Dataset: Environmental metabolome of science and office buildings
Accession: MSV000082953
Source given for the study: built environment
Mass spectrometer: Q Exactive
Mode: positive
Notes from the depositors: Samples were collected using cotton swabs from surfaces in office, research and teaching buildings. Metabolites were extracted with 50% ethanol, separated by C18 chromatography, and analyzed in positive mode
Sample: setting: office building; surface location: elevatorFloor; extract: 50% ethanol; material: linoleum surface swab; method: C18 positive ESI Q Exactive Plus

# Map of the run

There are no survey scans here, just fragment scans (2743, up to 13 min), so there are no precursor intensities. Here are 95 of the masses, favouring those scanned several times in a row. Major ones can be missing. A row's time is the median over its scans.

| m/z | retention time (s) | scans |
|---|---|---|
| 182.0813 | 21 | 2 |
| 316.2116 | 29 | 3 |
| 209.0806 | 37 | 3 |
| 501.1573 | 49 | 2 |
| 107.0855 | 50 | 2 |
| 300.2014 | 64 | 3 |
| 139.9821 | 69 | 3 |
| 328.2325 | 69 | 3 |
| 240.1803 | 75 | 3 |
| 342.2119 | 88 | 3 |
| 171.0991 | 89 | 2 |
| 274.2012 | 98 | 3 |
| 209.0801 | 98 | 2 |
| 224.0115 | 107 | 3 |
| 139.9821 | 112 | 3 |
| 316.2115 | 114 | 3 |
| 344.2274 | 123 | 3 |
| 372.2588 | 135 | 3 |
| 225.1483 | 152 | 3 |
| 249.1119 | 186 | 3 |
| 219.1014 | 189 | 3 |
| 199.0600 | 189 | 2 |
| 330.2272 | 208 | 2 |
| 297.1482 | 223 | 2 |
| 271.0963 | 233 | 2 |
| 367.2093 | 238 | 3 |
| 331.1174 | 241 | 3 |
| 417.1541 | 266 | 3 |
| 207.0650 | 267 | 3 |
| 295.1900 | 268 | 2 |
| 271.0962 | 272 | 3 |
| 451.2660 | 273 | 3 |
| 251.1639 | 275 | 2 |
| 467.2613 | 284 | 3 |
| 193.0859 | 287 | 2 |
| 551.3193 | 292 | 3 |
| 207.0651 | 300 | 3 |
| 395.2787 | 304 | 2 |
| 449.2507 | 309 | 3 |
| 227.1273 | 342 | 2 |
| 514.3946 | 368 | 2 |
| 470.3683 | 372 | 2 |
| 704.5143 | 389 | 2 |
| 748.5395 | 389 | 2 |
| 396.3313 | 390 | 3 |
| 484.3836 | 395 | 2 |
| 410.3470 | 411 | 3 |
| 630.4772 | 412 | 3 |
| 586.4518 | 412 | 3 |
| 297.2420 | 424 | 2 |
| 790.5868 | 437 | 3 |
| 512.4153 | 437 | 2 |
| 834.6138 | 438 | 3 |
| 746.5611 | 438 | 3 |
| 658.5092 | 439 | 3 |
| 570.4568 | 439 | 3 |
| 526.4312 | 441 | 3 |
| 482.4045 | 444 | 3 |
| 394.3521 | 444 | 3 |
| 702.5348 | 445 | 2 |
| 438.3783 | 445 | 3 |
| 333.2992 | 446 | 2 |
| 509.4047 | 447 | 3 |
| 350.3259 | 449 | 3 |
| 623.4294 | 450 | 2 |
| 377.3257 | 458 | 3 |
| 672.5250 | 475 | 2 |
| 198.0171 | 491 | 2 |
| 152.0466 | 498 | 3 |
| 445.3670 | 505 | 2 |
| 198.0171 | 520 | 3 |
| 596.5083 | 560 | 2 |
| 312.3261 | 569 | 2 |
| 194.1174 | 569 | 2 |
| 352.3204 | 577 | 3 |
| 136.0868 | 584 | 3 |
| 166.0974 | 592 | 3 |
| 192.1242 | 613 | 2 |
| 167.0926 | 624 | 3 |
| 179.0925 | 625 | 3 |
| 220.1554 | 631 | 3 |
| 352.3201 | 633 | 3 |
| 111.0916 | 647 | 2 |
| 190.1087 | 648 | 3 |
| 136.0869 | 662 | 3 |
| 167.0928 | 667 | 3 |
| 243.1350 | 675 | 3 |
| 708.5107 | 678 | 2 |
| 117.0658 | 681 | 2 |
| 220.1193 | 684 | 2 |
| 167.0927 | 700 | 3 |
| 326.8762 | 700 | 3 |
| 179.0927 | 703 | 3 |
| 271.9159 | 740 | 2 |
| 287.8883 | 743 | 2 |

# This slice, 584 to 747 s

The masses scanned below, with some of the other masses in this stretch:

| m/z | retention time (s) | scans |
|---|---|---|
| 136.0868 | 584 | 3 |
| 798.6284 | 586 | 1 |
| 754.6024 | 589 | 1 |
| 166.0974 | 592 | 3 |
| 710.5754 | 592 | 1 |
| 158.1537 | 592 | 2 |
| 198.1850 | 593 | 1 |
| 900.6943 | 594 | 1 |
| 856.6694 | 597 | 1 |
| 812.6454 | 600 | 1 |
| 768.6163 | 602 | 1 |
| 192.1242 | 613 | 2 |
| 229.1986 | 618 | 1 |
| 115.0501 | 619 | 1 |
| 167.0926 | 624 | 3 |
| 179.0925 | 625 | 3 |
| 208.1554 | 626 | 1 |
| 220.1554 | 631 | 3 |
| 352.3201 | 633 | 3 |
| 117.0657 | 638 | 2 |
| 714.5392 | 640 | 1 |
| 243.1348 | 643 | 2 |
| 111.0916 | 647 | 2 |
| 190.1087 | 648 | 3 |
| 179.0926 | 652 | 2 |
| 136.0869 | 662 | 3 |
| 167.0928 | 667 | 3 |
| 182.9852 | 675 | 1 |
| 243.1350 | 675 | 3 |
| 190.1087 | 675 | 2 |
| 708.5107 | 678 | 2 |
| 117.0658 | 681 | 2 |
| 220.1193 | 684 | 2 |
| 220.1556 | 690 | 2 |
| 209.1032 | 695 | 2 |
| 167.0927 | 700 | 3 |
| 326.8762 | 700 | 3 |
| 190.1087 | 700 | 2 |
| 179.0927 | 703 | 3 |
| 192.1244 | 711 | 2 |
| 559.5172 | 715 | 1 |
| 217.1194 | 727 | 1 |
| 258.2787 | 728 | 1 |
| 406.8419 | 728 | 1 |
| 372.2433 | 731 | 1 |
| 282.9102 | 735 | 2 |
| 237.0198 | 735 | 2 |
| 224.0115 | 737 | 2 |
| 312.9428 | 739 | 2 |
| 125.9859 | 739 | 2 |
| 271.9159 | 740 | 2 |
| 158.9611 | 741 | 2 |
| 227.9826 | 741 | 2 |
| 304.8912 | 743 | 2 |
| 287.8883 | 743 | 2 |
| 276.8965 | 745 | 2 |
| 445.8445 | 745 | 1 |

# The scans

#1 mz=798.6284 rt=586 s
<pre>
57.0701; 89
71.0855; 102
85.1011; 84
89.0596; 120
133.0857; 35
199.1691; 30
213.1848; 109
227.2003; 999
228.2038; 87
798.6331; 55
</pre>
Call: Fragment formulas: 227.2003 C14H27O2+, 213.1848 C13H25O2+. Best ion formula, uncertain: C42H88NO12+.

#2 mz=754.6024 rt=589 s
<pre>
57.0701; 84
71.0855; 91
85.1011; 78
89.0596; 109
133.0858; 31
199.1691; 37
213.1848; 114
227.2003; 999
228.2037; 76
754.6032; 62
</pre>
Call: Ion C40H84NO11+, likely [M+NH4]+ of C40H80O11; structure open. A better scan would help confirm this.

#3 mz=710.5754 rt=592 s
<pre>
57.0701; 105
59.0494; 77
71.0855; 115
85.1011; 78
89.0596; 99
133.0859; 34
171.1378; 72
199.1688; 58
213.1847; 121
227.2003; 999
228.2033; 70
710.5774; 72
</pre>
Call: Ion C38H80NO10+, likely [M+NH4]+ of C38H76O10; structure open. A better scan would help confirm this.

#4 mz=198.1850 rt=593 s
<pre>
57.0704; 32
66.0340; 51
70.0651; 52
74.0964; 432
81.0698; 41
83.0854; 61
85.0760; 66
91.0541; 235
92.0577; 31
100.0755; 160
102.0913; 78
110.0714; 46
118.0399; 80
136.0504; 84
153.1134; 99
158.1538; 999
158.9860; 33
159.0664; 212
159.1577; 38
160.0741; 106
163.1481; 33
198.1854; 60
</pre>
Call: Peaks explained: 158.1538 C9H20NO+, 100.0755 C5H10NO+, 91.0541 C7H7+, 74.0964 C4H12N+. Ion C12H24NO+, likely [M+H]+ of C12H23NO; structure open.

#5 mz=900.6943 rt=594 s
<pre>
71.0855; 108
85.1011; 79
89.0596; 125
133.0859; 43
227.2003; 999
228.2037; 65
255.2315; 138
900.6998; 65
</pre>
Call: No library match. No confident formula. Fragments with one fitting formula: 89.0596 C4H9O2+, 85.1011 C6H13+, 71.0855 C5H11+.

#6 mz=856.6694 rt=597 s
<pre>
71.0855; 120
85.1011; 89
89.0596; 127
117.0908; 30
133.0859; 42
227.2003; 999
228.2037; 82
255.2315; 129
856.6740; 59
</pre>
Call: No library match. No confident formula. Fragments with one fitting formula: 89.0596 C4H9O2+, 85.1011 C6H13+, 71.0855 C5H11+.

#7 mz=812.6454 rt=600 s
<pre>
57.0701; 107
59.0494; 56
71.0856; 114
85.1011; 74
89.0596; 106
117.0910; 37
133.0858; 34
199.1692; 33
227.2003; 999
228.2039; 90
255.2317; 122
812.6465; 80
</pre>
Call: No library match. No confident formula. Fragments with one fitting formula: 89.0596 C4H9O2+, 85.1011 C6H13+, 71.0856 C5H11+, 59.0494 C3H7O+, 57.0701 C4H9+.

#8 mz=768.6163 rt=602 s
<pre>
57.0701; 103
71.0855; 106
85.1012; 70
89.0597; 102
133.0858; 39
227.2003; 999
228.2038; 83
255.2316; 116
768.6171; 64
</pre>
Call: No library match. No confident formula. Fragments with one fitting formula: 89.0597 C4H9O2+, 85.1012 C6H13+, 71.0855 C5H11+, 57.0701 C4H9+.

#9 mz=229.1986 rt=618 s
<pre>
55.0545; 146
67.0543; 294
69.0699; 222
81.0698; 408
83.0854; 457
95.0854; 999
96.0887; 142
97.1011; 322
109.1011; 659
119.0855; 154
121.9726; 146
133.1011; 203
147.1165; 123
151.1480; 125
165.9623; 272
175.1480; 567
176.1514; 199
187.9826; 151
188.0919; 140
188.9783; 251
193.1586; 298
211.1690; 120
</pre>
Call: Best ion formula, uncertain: C13H26NO2+. The selected precursor is its M+1 isotope peak.

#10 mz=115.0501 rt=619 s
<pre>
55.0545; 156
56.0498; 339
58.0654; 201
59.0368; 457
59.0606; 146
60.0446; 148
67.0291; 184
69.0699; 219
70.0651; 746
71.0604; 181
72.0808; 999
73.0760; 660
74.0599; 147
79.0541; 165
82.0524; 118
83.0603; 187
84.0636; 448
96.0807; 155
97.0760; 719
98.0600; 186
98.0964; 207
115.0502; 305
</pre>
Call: Best ion formula, uncertain: C4H7N2O2+. The call may need more than this one scan.

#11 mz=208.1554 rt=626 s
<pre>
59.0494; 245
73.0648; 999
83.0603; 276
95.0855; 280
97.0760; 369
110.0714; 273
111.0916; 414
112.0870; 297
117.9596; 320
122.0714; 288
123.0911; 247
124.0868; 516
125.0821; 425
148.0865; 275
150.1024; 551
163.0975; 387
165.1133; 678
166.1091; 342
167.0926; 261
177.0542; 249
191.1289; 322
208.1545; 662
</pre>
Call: The ion is C10H18N5+. This ion alone may not settle the call.

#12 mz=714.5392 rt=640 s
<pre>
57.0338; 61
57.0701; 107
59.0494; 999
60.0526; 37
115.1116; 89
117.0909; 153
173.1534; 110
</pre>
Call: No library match. Ranked ion formulas (unconfirmed): C38H78NNaO7P+, score 0.10. Fragments with one fitting formula: 173.1534 C10H21O2+, 117.0909 C6H13O2+, 115.1116 C7H15O+, 59.0494 C3H7O+, 57.0701 C4H9+.

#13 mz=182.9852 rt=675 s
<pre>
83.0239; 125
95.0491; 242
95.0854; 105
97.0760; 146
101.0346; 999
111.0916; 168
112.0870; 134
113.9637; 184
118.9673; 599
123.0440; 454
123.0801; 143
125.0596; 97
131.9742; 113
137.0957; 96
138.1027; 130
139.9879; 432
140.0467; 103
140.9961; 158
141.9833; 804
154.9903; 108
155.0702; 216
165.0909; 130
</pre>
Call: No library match. No confident formula. Neutral losses: CO to 154.9903.

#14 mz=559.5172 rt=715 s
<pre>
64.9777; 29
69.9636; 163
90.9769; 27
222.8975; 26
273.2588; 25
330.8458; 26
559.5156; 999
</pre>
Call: Likely inorganic or metal-containing ion.

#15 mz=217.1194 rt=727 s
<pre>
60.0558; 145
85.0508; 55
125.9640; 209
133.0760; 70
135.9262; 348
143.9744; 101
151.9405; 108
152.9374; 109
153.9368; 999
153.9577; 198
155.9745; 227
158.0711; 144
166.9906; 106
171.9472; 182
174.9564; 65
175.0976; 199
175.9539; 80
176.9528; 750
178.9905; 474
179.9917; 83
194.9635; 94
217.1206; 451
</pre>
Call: Best ion formula, uncertain: C10H13N6+. A better scan would help confirm this. Much of the strong signal is not assigned to this ion.

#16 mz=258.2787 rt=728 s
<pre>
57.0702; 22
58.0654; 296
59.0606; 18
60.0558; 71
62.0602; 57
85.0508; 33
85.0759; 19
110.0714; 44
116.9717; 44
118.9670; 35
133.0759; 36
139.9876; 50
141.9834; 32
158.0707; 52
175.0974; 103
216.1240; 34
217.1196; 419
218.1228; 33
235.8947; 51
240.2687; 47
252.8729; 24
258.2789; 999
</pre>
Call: Best ion formula, uncertain: C16H36NO+.

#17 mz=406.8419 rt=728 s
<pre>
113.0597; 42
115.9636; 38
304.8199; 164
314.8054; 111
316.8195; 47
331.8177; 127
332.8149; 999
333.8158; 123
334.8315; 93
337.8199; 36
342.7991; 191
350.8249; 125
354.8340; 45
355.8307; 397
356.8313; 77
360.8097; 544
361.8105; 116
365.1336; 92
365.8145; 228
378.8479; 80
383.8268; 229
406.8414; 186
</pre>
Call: Likely inorganic or metal-containing ion.

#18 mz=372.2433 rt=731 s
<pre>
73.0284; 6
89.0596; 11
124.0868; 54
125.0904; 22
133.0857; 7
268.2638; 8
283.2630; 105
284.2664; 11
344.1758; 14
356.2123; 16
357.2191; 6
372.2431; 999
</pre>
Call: Peaks explained: 356.2123 C24H26N3+, 124.0868 C6H10N3+. Best ion formula, uncertain: C25H30N3+.

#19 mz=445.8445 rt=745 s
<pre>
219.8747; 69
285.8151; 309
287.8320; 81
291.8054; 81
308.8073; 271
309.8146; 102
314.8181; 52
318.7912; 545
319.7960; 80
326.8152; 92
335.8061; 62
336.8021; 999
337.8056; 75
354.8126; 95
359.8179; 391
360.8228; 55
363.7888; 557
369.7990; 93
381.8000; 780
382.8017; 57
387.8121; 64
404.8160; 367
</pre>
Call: Likely inorganic or metal-containing ion.

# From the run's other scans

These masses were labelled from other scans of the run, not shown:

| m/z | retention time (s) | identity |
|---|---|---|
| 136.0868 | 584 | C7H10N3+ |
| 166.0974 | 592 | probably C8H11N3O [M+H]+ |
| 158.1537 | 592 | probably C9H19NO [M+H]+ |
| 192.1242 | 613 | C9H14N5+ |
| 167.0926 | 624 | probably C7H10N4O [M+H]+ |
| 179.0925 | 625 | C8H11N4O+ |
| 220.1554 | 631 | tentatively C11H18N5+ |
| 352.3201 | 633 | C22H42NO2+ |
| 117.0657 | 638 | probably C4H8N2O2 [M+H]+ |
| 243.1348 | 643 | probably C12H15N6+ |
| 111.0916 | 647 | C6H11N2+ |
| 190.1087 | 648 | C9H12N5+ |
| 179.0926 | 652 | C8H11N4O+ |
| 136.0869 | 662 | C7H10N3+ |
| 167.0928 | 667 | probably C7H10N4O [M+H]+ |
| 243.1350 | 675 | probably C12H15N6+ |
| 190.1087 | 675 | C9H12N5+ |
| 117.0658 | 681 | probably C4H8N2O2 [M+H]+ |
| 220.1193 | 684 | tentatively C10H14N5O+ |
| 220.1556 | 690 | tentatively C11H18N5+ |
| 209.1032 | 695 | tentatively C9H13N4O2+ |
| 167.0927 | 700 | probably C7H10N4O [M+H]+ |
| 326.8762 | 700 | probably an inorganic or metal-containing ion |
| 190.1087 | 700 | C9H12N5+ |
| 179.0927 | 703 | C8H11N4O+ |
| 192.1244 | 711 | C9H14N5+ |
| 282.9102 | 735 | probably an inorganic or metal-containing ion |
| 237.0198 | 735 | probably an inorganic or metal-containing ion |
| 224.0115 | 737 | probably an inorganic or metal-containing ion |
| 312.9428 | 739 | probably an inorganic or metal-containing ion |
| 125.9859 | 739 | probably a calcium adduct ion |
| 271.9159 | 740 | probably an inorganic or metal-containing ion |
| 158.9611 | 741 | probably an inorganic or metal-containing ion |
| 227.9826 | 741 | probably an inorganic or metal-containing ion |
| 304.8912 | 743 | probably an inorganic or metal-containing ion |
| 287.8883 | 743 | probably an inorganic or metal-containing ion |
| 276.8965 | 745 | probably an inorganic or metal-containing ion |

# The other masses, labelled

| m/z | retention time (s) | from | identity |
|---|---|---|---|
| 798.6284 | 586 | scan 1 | tentatively C42H88NO12+ |
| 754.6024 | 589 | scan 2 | probably C40H80O11 [M+NH4]+ |
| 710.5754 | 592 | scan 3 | probably C38H76O10 [M+NH4]+ |
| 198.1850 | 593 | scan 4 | probably C12H23NO [M+H]+ |
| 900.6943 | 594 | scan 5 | unknown |
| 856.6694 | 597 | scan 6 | unknown |
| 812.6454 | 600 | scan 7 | unknown |
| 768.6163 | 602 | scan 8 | unknown |
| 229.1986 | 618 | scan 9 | perhaps an isotope peak of C13H26NO2+ |
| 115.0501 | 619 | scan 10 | tentatively C4H7N2O2+ |
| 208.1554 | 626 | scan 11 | probably C10H18N5+ |
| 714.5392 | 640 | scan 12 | unknown |
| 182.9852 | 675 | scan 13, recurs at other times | unknown (perhaps background, or a peak's tail) |
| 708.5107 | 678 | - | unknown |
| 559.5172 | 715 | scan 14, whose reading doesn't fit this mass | unknown |
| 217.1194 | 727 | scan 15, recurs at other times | tentatively C10H13N6+ (the spectrum may be mixed) (perhaps background, or a peak's tail) |
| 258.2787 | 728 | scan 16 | tentatively C16H36NO+ |
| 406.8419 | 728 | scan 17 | probably an inorganic or metal-containing ion |
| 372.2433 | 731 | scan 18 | tentatively C25H30N3+ |
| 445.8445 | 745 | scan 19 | probably an inorganic or metal-containing ion |